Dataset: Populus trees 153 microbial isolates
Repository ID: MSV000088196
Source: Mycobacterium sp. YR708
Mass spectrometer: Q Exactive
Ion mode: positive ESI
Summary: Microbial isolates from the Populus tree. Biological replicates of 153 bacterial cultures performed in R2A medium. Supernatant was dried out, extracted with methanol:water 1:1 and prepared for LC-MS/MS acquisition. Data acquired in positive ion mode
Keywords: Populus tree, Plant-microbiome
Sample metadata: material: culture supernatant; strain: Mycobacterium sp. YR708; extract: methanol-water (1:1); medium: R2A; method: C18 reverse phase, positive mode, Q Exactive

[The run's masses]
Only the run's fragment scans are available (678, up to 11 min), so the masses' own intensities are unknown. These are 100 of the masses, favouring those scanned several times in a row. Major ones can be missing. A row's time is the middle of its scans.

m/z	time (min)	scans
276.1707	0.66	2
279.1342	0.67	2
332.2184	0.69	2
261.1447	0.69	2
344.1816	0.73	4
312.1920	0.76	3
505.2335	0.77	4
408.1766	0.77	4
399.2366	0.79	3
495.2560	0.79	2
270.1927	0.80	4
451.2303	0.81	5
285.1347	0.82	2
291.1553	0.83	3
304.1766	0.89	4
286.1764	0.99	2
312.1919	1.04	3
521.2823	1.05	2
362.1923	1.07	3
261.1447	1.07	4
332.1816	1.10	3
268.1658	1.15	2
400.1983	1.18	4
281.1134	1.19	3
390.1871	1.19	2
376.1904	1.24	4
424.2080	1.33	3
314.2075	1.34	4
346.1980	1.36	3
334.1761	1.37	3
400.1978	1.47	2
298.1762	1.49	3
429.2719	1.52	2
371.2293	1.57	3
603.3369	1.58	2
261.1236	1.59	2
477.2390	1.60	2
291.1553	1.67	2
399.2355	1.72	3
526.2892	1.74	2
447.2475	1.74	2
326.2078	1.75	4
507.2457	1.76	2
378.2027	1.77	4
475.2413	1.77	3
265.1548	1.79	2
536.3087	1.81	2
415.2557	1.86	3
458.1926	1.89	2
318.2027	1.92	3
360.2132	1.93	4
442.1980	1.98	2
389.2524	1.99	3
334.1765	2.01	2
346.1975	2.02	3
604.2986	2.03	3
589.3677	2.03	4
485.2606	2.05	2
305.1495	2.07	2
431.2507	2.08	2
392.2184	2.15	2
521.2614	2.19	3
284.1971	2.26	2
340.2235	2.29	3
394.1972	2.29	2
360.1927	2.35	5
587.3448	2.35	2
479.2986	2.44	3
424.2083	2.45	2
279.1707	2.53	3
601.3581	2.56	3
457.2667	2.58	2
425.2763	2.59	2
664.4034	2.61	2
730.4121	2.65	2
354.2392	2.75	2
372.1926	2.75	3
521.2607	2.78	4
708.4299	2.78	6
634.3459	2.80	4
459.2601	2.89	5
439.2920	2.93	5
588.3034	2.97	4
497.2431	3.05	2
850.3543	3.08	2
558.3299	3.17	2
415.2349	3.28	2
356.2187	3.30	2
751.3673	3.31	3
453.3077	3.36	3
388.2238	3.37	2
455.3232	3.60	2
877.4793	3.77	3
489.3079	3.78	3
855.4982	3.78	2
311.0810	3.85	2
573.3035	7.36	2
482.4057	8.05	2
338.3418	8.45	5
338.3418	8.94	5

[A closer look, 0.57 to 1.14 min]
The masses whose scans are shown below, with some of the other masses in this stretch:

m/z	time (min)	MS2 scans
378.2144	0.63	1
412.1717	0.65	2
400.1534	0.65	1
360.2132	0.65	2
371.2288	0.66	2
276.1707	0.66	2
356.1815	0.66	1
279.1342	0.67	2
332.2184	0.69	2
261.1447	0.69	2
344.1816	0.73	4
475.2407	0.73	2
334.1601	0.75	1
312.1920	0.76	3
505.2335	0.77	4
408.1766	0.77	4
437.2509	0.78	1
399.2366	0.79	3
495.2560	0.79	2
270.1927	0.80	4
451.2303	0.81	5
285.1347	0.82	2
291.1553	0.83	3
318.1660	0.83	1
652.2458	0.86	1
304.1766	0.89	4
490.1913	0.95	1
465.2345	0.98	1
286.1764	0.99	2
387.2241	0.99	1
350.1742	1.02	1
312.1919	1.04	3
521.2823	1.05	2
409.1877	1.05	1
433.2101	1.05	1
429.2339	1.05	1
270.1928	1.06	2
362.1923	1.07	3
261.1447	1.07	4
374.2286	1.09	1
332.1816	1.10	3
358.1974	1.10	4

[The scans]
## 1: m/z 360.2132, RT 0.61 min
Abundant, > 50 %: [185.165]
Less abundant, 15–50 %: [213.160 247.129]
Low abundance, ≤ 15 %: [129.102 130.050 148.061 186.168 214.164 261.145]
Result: Likely formula C16H29N3O6 ([M+H]+, ion C16H30N3O6+). (p = 1.00). Likely class: Polypeptides.
Candidates for C16H29N3O6 [M+H]+, with the chance of each: Leu-Val-Glu, CC(C)CC(N)C(=O)NC(C(=O)NC(CCC(=O)O)C(=O)O)C(C)C: 7%; Ile-Val-Glu, CCC(C)C(N)C(=O)NC(C(=O)NC(CCC(=O)O)C(=O)O)C(C)C: 5%; none of these: 88%
Peak assignments: m/z 261.145 C11H21N2O5+ loss of C5H9NO; m/z 247.129 C10H19N2O5+; m/z 213.160 C11H21N2O2+; m/z 185.165 C10H21N2O+; m/z 148.061 C5H10NO4+

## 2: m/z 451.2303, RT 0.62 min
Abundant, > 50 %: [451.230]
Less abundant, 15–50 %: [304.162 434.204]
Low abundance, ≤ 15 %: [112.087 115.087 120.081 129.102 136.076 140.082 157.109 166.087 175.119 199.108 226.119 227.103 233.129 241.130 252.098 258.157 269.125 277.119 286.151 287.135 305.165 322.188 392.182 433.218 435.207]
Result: [M+H]+ of C20H30N6O6; a weak lead is Arg-Glu-Phe, NC(N)=NCCCC(N)C(=O)NC(CCC(=O)O)C(=O)NC(Cc1ccccc1)C(=O)O or something close to it. (p = 0.52).
Candidates for C20H30N6O6 [M+H]+, with the chance of each: Arg-Glu-Phe, NC(N)=NCCCC(N)C(=O)NC(CCC(=O)O)C(=O)NC(Cc1ccccc1)C(=O)O: 22%; none of these: 78%
Peak assignments: m/z 451.230 C20H31N6O6+ (precursor); m/z 434.204 C20H28N5O6+ loss of NH3; m/z 392.182 C19H26N3O6+ loss of CH5N3; m/z 322.188 C15H24N5O3+; m/z 304.162 C11H22N5O5+; m/z 287.135 C11H19N4O5+; m/z 286.151 C11H20N5O4+; m/z 277.119 C14H17N2O4+; m/z 269.125 C11H17N4O4+; m/z 258.157 C10H20N5O3+; m/z 241.130 C10H17N4O3+; m/z 227.103 C10H15N2O4+; m/z 226.119 C10H16N3O3+; m/z 199.108 C9H15N2O3+; m/z 175.119 C6H15N4O2+; m/z 166.087 C9H12NO2+; m/z 157.109 C6H13N4O+; m/z 140.082 C6H10N3O+; m/z 115.087 C5H11N2O+; m/z 112.087 C5H10N3+

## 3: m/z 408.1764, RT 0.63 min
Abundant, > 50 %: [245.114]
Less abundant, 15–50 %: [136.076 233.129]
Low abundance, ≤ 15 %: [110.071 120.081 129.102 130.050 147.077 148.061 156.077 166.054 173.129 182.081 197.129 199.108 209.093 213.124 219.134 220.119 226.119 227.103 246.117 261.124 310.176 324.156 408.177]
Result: [M+H]+ of C19H25N3O7; a weak lead is Tyr-Pro-Glu, NC(Cc1ccc(O)cc1)C(=O)N1CCCC1C(=O)NC(CCC(=O)O)C(=O)O or something close to it. (p = 0.52).
Candidates for C19H25N3O7 [M+H]+, with the chance of each: Tyr-Pro-Glu, NC(Cc1ccc(O)cc1)C(=O)N1CCCC1C(=O)NC(CCC(=O)O)C(=O)O: 34%; none of these: 66%
Peak assignments: m/z 408.177 C19H26N3O7+ (precursor); m/z 261.124 C14H17N2O3+; m/z 245.114 C10H17N2O5+; m/z 233.129 C13H17N2O2+; m/z 227.103 C10H15N2O4+; m/z 199.108 C9H15N2O3+; m/z 148.061 C5H10NO4+; m/z 136.076 C8H10NO+

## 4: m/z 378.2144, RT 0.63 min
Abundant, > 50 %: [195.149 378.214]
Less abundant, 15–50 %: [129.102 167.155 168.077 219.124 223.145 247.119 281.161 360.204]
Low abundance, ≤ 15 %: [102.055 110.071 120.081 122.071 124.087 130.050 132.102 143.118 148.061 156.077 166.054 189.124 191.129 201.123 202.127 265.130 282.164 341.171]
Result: Tentative composition C18H28N5O4+. (p = 0.89).
Peak assignments: m/z 378.214 C18H28N5O4+ (precursor); m/z 360.204 C18H26N5O3+ loss of H2O; m/z 281.161 C13H21N4O3+ loss of C5H7NO; m/z 265.130 C12H17N4O3+; m/z 247.119 C12H15N4O2+; m/z 223.145 C12H19N2O2+; m/z 219.124 C11H15N4O+; m/z 201.123 C9H17N2O3+; m/z 195.149 C11H19N2O+; m/z 191.129 C10H15N4+; m/z 189.124 C8H17N2O3+; m/z 168.077 C7H10N3O2+; m/z 167.155 C10H19N2+; m/z 156.077 C6H10N3O2+; m/z 148.061 C5H10NO4+; m/z 143.118 C7H15N2O+; m/z 132.102 C6H14NO2+; m/z 130.050 C5H8NO3+; m/z 124.087 C6H10N3+; m/z 122.071 C6H8N3+; m/z 110.071 C5H8N3+; m/z 102.055 C4H8NO2+

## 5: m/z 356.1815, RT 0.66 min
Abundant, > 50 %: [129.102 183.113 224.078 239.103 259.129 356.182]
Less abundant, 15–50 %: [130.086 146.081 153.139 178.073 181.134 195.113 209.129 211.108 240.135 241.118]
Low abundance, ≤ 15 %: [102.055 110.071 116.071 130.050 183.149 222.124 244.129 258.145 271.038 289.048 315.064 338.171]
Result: Likely formula C16H25N3O6 ([M+H]+, ion C16H26N3O6+). (p = 0.98).
Peak assignments: m/z 356.182 C16H26N3O6+ (precursor); m/z 338.171 C16H24N3O5+ loss of H2O; m/z 259.129 C11H19N2O5+ loss of C5H7NO; m/z 258.145 C11H20N3O4+ loss of C5H6O2; m/z 244.129 C10H18N3O4+; m/z 241.118 C11H17N2O4+; m/z 240.135 C11H18N3O3+; m/z 239.103 C11H15N2O4+; m/z 222.124 C11H16N3O2+; m/z 211.108 C10H15N2O3+; m/z 209.129 C11H17N2O2+; m/z 195.113 C10H15N2O2+; m/z 183.149 C10H19N2O+; m/z 183.113 C9H15N2O2+; m/z 181.134 C10H17N2O+; m/z 153.139 C9H17N2+; m/z 146.081 C6H12NO3+; m/z 130.086 C6H12NO2+; m/z 130.050 C5H8NO3+; m/z 116.071 C5H10NO2+; m/z 110.071 C5H8N3+; m/z 102.055 C4H8NO2+

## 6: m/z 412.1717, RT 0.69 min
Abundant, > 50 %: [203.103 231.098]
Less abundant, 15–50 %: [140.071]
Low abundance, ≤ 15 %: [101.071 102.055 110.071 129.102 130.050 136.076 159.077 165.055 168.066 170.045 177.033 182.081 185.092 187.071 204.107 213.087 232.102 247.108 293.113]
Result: [M+H]+ of C18H25N3O8; a weak lead is Thr-Glu-Tyr, CC(O)C(N)C(=O)NC(CCC(=O)O)C(=O)NC(Cc1ccc(O)cc1)C(=O)O or something close to it. (p = 0.52).
Candidates for C18H25N3O8 [M+H]+, with the chance of each: Thr-Glu-Tyr, CC(O)C(N)C(=O)NC(CCC(=O)O)C(=O)NC(Cc1ccc(O)cc1)C(=O)O: 25%; none of these: 75%
Peak assignments: m/z 293.113 C14H17N2O5+; m/z 231.098 C9H15N2O5+; m/z 203.103 C8H15N2O4+; m/z 185.092 C8H13N2O3+; m/z 182.081 C9H12NO3+; m/z 170.045 C7H8NO4+; m/z 168.066 C8H10NO3+; m/z 165.055 C9H9O3+; m/z 140.071 C7H10NO2+; m/z 136.076 C8H10NO+; m/z 110.071 C5H8N3+

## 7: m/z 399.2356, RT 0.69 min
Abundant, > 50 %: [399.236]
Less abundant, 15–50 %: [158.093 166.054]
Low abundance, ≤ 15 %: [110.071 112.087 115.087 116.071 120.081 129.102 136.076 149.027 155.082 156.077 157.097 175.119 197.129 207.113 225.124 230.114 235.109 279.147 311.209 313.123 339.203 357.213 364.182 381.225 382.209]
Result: Likely formula C17H30N6O5 ([M+H]+, ion C17H31N6O5+). A better scan would help confirm this. (p = 0.90).
Peak assignments: m/z 399.236 C17H31N6O5+ (precursor); m/z 382.209 C17H28N5O5+ loss of NH3; m/z 381.225 C17H29N6O4+ loss of H2O; m/z 357.213 C16H29N4O5+ loss of CH2N2; m/z 339.203 C16H27N4O4+ loss of CH4N2O; m/z 311.209 C15H27N4O3+ loss of C2H4N2O2; m/z 235.109 C12H15N2O3+; m/z 230.114 C9H16N3O4+; m/z 225.124 C11H17N2O3+; m/z 207.113 C11H15N2O2+; m/z 197.129 C10H17N2O2+; m/z 175.119 C6H15N4O2+; m/z 166.054 C11H6N2+•; m/z 158.093 C6H12N3O2+; m/z 157.097 C7H13N2O2+; m/z 156.077 C6H10N3O2+; m/z 155.082 C7H11N2O2+; m/z 136.076 C8H10NO+; m/z 116.071 C5H10NO2+; m/z 115.087 C5H11N2O+; m/z 112.087 C5H10N3+; m/z 110.071 C5H8N3+

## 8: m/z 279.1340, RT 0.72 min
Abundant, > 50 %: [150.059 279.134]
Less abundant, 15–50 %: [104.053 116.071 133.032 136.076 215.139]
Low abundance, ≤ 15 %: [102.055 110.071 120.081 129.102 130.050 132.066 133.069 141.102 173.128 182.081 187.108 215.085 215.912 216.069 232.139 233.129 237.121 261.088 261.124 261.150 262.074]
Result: Tentative composition C14H19N2O4+.

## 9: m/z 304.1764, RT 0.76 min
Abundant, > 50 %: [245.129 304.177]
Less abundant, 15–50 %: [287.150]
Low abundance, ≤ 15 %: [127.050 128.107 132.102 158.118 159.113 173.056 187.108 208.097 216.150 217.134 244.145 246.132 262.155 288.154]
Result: [M+H]+ of C15H21N5O2; a weak lead is N=C(N)NCCCC1NC(=O)C(Cc2ccccc2)NC1=O or something close to it. (p = 0.61). Likely class: Carboxylic acids and derivatives.
Peak assignments: m/z 304.177 C15H22N5O2+ (precursor); m/z 287.150 C15H19N4O2+ loss of NH3; m/z 245.129 C14H17N2O2+ loss of CH5N3; m/z 244.145 C14H18N3O+ loss of CH4N2O; m/z 217.134 C13H17N2O+ loss of C2H5N3O; m/z 159.113 C7H15N2O2+

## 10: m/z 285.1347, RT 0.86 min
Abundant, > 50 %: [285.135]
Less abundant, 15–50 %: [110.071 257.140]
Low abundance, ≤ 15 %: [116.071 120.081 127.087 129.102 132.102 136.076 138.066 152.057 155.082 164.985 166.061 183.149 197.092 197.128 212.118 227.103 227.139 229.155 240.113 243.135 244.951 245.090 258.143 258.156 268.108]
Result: [M+H]+ of C15H16N4O2; a weak lead is CYCLO(-HIS-PHE), O=C1NC(Cc2cnc[nH]2)C(=O)NC1Cc1ccccc1 or something close to it. (p = 0.63). Likely class: Carboxylic acids and derivatives.
Peak assignments: m/z 285.135 C15H17N4O2+ (precursor); m/z 268.108 C15H14N3O2+ loss of NH3; m/z 257.140 C14H17N4O+ loss of CO; m/z 240.113 C14H14N3O+ loss of CH3NO; m/z 212.118 C13H14N3+ loss of C2H3NO2; m/z 166.061 C7H8N3O2+; m/z 155.082 C7H11N2O2+; m/z 138.066 C6H8N3O+; m/z 136.076 C8H10NO+; m/z 127.087 C6H11N2O+; m/z 116.071 C5H10NO2+; m/z 110.071 C5H8N3+

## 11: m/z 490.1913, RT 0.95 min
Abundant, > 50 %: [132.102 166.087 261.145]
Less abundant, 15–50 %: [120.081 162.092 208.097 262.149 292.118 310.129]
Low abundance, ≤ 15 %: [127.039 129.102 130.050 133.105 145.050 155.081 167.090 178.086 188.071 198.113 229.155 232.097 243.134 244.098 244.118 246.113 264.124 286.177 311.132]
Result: Likely formula C21H31NO12 ([M+H]+, ion C21H32NO12+). (p = 0.94). Likely class: Carboxylic acids and derivatives.
Candidates for C21H31NO12 [M+H]+, with the chance of each: O=C(O)C(Cc1ccccc1)NCC1(O)OCC(O)C(OC2OC(CO)C(O)C(O)C2O)C1O: 9%; O=C(O)C(Cc1ccccc1)NC1OC(CO)C(OC2OC(CO)C(O)C(O)C2O)C(O)C1O: 3%; none of these: 88%
Peak assignments: m/z 310.129 C15H20NO6+; m/z 292.118 C15H18NO5+; m/z 264.124 C14H18NO4+; m/z 244.118 C11H18NO5+; m/z 244.098 C14H14NO3+; m/z 208.097 C11H14NO3+; m/z 198.113 C10H16NO3+; m/z 188.071 C11H10NO2+; m/z 178.086 C10H12NO2+; m/z 166.087 C9H12NO2+; m/z 162.092 C10H12NO+; m/z 145.050 C6H9O4+; m/z 132.102 C6H14NO2+; m/z 127.039 C6H7O3+

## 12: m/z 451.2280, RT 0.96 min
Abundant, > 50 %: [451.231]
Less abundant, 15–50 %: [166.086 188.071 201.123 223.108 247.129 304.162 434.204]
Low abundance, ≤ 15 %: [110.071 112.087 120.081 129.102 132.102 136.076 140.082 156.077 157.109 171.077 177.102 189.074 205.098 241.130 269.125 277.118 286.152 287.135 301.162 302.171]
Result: Likely formula C20H30N6O6 ([M+H]+, ion C20H31N6O6+). A better scan would help confirm this. (p = 0.81).
Candidates for C20H30N6O6 [M+H]+, with the chance of each: Arg-Glu-Phe, NC(N)=NCCCC(N)C(=O)NC(CCC(=O)O)C(=O)NC(Cc1ccccc1)C(=O)O: 18%; none of these: 82%
Peak assignments: m/z 451.231 C20H31N6O6+ (precursor); m/z 434.204 C20H28N5O6+ loss of NH3; m/z 304.162 C11H22N5O5+; m/z 302.171 C13H24N3O5+; m/z 301.162 C11H21N6O4+; m/z 287.135 C11H19N4O5+; m/z 286.152 C11H20N5O4+; m/z 277.118 C14H17N2O4+; m/z 269.125 C11H17N4O4+; m/z 247.129 C10H19N2O5+; m/z 241.130 C10H17N4O3+; m/z 223.108 C11H15N2O3+; m/z 205.098 C11H13N2O2+; m/z 201.123 C9H17N2O3+; m/z 188.071 C11H10NO2+; m/z 177.102 C10H13N2O+; m/z 171.077 C7H11N2O3+; m/z 166.086 C9H12NO2+; m/z 157.109 C6H13N4O+; m/z 156.077 C6H10N3O2+; m/z 140.082 C6H10N3O+; m/z 136.076 C8H10NO+; m/z 132.102 C6H14NO2+; m/z 112.087 C5H10N3+; m/z 110.071 C5H8N3+

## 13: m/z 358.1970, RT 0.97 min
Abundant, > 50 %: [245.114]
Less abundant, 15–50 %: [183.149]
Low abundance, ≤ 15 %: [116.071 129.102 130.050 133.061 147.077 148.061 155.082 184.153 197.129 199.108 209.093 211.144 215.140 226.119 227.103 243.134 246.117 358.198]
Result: [M+H]+ of C16H27N3O6; a weak lead is Ile-Pro-Glu, CCC(C)C(N)C(=O)N1CCCC1C(=O)NC(CCC(=O)O)C(=O)O or something close to it. (p = 0.52).
Candidates for C16H27N3O6 [M+H]+, with the chance of each: Ile-Pro-Glu, CCC(C)C(N)C(=O)N1CCCC1C(=O)NC(CCC(=O)O)C(=O)O: 16%; Leu-Pro-Glu, CC(C)CC(N)C(=O)N1CCCC1C(=O)NC(CCC(=O)O)C(=O)O: 10%; none of these: 74%
Peak assignments: m/z 358.198 C16H28N3O6+ (precursor); m/z 245.114 C10H17N2O5+; m/z 243.134 C11H19N2O4+; m/z 227.103 C10H15N2O4+; m/z 215.140 C10H19N2O3+; m/z 211.144 C11H19N2O2+; m/z 199.108 C9H15N2O3+; m/z 183.149 C10H19N2O+; m/z 148.061 C5H10NO4+; m/z 116.071 C5H10NO2+

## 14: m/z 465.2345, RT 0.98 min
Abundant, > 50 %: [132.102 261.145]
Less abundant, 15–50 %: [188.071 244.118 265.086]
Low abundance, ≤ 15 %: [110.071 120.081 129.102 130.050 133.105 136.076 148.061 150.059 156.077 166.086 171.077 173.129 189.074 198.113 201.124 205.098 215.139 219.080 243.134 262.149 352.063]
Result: Tentative composition C22H33N4O7+. (p = 0.80).
Peak assignments: m/z 261.145 C11H21N2O5+; m/z 244.118 C11H18NO5+; m/z 219.080 C16H11O+; m/z 205.098 C11H13N2O2+; m/z 198.113 C10H16NO3+; m/z 188.071 C11H10NO2+; m/z 173.129 C8H17N2O2+; m/z 132.102 C6H14NO2+; m/z 130.050 C5H8NO3+

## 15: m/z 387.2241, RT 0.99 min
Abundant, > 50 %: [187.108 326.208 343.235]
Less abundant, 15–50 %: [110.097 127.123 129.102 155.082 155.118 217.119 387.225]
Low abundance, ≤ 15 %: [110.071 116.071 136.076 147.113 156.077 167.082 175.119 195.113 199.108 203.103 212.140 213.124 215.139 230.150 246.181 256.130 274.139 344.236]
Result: Likely formula C17H30N4O6 ([M+H]+, ion C17H31N4O6+). (p = 0.89).
Peak assignments: m/z 387.225 C17H31N4O6+ (precursor); m/z 343.235 C16H31N4O4+ loss of CO2; m/z 326.208 C16H28N3O4+ loss of CH3NO2; m/z 274.139 C11H20N3O5+; m/z 256.130 C11H18N3O4+; m/z 246.181 C11H24N3O3+; m/z 230.150 C10H20N3O3+; m/z 217.119 C9H17N2O4+; m/z 215.139 C10H19N2O3+; m/z 213.124 C10H17N2O3+; m/z 212.140 C10H18N3O2+; m/z 203.103 C8H15N2O4+; m/z 199.108 C9H15N2O3+; m/z 195.113 C10H15N2O2+; m/z 187.108 C8H15N2O3+; m/z 175.119 C6H15N4O2+; m/z 167.082 C8H11N2O2+; m/z 156.077 C6H10N3O2+; m/z 155.118 C8H15N2O+; m/z 155.082 C7H11N2O2+; m/z 147.113 C6H15N2O2+; m/z 136.076 C8H10NO+; m/z 127.123 C7H15N2+; m/z 116.071 C5H10NO2+; m/z 110.097 C7H12N+; m/z 110.071 C5H8N3+

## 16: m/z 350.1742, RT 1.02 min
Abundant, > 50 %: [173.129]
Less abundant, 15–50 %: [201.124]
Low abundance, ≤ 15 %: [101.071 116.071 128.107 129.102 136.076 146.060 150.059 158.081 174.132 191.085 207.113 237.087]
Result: Likely formula C14H27N3O5S ([M+H]+, ion C14H28N3O5S+). (p = 0.87). Likely class: Carboxylic acids and derivatives.
Candidates for C14H27N3O5S [M+H]+, with the chance of each: Thr-Val-Met, CSCCC(NC(=O)C(NC(=O)C(N)C(C)O)C(C)C)C(=O)O: 15%; none of these: 85%
Peak assignments: m/z 207.113 C11H15N2O2+; m/z 201.124 C9H17N2O3+; m/z 173.129 C8H17N2O2+; m/z 150.059 C5H12NO2S+; m/z 136.076 C8H10NO+; m/z 116.071 C5H10NO2+; m/z 101.071 C4H9N2O+

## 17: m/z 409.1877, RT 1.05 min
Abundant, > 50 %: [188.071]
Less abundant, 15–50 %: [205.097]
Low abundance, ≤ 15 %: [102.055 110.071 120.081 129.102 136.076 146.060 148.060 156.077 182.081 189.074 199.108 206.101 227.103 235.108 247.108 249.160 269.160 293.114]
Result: Likely formula C22H24N4O4 ([M+H]+, ion C22H25N4O4+). (p = 0.70). Likely class: Carboxylic acids and derivatives.
Candidates for C22H24N4O4 [M+H]+, with the chance of each: NCC(=O)NC(Cc1ccccc1)C(=O)NC(Cc1c[nH]c2ccccc12)C(=O)O: 33%; NC(Cc1ccccc1)C(=O)NCC(=O)NC(Cc1c[nH]c2ccccc12)C(=O)O: 9%; none of these: 58%
Peak assignments: m/z 249.160 C14H21N2O2+; m/z 235.108 C12H15N2O3+; m/z 227.103 C10H15N2O4+; m/z 205.097 C11H13N2O2+; m/z 199.108 C9H15N2O3+; m/z 188.071 C11H10NO2+; m/z 156.077 C6H10N3O2+; m/z 146.060 C9H8NO+; m/z 136.076 C8H10NO+; m/z 110.071 C5H8N3+

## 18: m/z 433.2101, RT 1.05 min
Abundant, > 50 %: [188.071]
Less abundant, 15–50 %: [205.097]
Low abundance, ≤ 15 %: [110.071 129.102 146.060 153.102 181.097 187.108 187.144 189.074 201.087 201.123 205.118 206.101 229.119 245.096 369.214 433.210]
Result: Likely formula C18H32N4O6S ([M+H]+, ion C18H33N4O6S+). (p = 0.84). Likely class: Polypeptides. A better scan would help confirm this.
Peak assignments: m/z 433.210 C18H33N4O6S+ (precursor); m/z 245.096 C10H17N2O3S+; m/z 229.119 C10H17N2O4+; m/z 205.097 C11H13N2O2+; m/z 188.071 C11H10NO2+; m/z 146.060 C9H8NO+

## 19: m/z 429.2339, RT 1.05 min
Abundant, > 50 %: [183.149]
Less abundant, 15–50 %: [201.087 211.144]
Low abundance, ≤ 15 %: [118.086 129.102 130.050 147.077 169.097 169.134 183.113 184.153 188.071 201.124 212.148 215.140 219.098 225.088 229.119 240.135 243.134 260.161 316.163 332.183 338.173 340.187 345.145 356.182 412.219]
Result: Likely formula C19H32N4O7 ([M+H]+, ion C19H33N4O7+). (p = 0.73).
Peak assignments: m/z 356.182 C16H26N3O6+ loss of C3H7NO; m/z 340.187 C16H26N3O5+ loss of C3H7NO2; m/z 332.183 C14H26N3O6+ loss of C5H7NO; m/z 260.161 C11H22N3O4+; m/z 243.134 C11H19N2O4+; m/z 229.119 C10H17N2O4+; m/z 225.088 C10H13N2O4+; m/z 219.098 C8H15N2O5+; m/z 215.140 C10H19N2O3+; m/z 211.144 C11H19N2O2+; m/z 201.087 C8H13N2O4+; m/z 188.071 C11H10NO2+; m/z 183.149 C10H19N2O+; m/z 183.113 C9H15N2O2+; m/z 147.077 C5H11N2O3+

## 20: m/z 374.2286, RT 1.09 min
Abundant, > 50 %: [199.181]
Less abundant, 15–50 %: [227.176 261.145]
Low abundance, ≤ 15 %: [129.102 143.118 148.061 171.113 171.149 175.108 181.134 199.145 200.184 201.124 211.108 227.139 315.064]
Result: Likely formula C17H31N3O6 ([M+H]+, ion C17H32N3O6+). (p = 0.97).
Candidates for C17H31N3O6 [M+H]+, with the chance of each: Leu-Leu-Glu, CC(C)CC(N)C(=O)NC(CC(C)C)C(=O)NC(CCC(=O)O)C(=O)O: 15%; Ile-Ile-Glu, CCC(C)C(N)C(=O)NC(C(=O)NC(CCC(=O)O)C(=O)O)C(C)CC: 6%; Ile-Leu-Glu, CCC(C)C(N)C(=O)NC(CC(C)C)C(=O)NC(CCC(=O)O)C(=O)O: 4%; Leu-Ile-Glu, CCC(C)C(NC(=O)C(N)CC(C)C)C(=O)NC(CCC(=O)O)C(=O)O: 3%; none of these: 72%
Peak assignments: m/z 261.145 C11H21N2O5+; m/z 227.176 C12H23N2O2+; m/z 199.181 C11H23N2O+; m/z 199.145 C10H19N2O2+; m/z 175.108 C7H15N2O3+; m/z 171.149 C9H19N2O+; m/z 148.061 C5H10NO4+

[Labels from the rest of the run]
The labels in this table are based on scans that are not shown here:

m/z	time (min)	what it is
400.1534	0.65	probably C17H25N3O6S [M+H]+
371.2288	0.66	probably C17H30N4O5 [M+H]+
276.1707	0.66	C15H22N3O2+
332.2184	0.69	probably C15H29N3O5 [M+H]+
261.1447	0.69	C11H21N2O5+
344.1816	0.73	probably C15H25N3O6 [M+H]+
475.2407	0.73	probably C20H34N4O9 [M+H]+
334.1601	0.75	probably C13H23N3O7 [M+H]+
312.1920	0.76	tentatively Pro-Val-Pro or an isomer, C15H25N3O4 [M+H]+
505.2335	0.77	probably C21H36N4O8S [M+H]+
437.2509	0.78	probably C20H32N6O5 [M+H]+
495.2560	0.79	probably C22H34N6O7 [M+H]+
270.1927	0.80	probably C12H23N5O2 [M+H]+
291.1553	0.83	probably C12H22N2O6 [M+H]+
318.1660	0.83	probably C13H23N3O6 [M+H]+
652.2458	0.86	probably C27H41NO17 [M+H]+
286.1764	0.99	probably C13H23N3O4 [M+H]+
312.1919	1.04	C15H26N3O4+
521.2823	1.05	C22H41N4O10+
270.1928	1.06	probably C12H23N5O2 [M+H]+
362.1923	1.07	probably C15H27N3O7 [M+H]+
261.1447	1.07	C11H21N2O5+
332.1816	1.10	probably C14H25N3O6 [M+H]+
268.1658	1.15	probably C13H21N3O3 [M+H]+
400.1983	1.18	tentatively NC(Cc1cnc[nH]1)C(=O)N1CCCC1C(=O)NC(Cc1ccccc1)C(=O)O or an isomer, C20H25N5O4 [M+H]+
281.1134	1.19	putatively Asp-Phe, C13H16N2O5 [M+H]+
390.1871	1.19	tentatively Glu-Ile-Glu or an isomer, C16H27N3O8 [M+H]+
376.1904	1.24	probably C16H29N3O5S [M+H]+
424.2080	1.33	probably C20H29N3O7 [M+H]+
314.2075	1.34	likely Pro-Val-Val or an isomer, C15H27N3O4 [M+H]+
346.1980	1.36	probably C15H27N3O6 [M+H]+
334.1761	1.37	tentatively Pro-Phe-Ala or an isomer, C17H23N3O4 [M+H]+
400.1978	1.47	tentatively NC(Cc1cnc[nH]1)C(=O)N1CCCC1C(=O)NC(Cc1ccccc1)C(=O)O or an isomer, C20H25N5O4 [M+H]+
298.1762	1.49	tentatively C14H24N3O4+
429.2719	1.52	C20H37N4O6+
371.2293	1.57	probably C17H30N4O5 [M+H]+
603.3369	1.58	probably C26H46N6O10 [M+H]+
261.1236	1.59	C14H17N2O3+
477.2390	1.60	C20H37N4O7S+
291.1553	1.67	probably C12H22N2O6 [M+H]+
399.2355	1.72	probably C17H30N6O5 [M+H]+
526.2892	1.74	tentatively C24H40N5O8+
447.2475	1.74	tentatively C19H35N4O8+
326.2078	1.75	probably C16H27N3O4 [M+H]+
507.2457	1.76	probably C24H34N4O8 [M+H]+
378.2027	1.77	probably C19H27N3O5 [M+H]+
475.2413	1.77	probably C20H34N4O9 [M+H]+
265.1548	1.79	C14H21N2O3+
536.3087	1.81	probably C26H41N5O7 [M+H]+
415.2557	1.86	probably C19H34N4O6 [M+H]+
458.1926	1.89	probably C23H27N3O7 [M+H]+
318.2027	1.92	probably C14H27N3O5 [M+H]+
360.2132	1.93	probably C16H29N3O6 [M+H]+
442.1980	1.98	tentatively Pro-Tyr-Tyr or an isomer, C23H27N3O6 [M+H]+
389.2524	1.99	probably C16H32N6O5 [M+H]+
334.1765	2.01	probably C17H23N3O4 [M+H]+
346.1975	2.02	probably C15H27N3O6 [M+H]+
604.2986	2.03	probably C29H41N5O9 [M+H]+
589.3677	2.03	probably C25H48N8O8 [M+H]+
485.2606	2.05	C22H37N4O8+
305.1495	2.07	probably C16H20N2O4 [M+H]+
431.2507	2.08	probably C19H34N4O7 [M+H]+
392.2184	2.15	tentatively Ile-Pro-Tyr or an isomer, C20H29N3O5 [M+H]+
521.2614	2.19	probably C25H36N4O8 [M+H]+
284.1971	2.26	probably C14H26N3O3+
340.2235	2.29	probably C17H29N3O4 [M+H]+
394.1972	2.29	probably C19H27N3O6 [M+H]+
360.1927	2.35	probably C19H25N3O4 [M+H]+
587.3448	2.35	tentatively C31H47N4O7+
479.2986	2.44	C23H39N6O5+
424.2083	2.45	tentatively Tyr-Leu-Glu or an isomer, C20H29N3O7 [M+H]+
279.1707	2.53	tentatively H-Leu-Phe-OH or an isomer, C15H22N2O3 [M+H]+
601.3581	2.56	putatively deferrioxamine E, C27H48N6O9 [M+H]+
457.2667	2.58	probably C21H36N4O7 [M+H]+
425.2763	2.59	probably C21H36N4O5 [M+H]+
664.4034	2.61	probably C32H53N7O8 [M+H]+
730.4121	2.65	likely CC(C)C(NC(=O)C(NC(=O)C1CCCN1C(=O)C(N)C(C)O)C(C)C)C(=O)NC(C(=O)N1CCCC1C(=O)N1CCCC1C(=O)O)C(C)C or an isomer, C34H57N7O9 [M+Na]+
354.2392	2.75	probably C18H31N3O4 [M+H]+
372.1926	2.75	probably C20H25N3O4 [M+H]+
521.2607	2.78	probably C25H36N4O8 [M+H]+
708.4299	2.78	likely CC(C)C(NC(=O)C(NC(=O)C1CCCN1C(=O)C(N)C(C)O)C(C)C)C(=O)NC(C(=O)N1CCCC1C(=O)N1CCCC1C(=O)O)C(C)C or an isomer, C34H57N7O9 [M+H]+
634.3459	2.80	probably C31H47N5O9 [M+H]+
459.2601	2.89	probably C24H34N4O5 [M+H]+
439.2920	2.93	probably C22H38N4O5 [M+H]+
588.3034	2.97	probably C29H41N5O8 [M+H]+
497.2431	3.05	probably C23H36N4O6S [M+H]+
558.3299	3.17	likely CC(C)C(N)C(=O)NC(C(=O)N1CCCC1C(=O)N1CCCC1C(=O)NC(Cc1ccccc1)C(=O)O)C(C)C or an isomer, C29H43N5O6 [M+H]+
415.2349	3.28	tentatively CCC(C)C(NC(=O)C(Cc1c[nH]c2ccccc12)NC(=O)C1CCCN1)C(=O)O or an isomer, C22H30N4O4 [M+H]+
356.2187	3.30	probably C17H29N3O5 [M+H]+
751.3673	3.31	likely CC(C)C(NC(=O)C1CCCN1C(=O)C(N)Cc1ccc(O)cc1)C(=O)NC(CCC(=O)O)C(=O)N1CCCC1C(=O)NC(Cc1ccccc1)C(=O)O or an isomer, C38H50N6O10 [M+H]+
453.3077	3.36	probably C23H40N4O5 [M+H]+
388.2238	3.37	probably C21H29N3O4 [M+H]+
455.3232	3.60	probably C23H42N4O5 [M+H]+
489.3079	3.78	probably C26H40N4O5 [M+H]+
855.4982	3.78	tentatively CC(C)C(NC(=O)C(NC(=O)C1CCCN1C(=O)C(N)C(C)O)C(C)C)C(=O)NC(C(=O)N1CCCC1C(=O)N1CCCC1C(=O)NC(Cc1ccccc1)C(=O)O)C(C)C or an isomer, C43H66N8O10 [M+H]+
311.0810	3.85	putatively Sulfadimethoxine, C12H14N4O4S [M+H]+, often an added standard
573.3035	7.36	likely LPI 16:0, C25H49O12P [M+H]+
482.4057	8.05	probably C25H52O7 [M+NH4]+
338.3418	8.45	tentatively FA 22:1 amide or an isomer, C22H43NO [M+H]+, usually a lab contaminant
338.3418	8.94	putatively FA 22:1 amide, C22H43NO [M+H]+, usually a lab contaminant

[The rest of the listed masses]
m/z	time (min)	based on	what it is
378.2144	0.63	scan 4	tentatively C18H28N5O4+
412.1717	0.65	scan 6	tentatively Thr-Glu-Tyr or an isomer, C18H25N3O8 [M+H]+
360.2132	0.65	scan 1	probably C16H29N3O6 [M+H]+
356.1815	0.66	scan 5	probably C16H25N3O6 [M+H]+
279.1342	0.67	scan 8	tentatively C14H19N2O4+
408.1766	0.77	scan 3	tentatively Tyr-Pro-Glu or an isomer, C19H25N3O7 [M+H]+
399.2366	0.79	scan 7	probably C17H30N6O5 [M+H]+
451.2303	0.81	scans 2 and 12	tentatively Arg-Glu-Phe or an isomer, C20H30N6O6 [M+H]+
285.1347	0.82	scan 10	tentatively CYCLO(-HIS-PHE) or an isomer, C15H16N4O2 [M+H]+
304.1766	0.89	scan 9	tentatively N=C(N)NCCCC1NC(=O)C(Cc2ccccc2)NC1=O or an isomer, C15H21N5O2 [M+H]+
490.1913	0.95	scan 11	probably C21H31NO12 [M+H]+
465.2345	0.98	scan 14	tentatively C22H33N4O7+
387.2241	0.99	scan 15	probably C17H30N4O6 [M+H]+
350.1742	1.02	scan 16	probably C14H27N3O5S [M+H]+
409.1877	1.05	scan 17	probably C22H24N4O4 [M+H]+
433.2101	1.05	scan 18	probably C18H32N4O6S [M+H]+
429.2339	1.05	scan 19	probably C19H32N4O7 [M+H]+
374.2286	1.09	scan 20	probably C17H31N3O6 [M+H]+
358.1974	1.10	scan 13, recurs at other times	tentatively Ile-Pro-Glu or an isomer, C16H27N3O6 [M+H]+ (perhaps background, or a peak's tail)
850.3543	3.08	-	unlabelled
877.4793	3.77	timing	probably [M+Na]+ of the molecule that gives 855.4982 (C43H66N8O10)

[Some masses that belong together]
- At 3.78 min, 2 masses probably come from one molecule, tentatively CC(C)C(NC(=O)C(NC(=O)C1CCCN1C(=O)C(N)C(C)O)C(C)C)C(=O)NC(C(=O)N1CCCC1C(=O)N1CCCC1C(=O)NC(Cc1ccccc1)C(=O)O)C(C)C or an isomer (C43H66N8O10): 855.4982 [M+H]+ and 877.4793 [M+Na]+.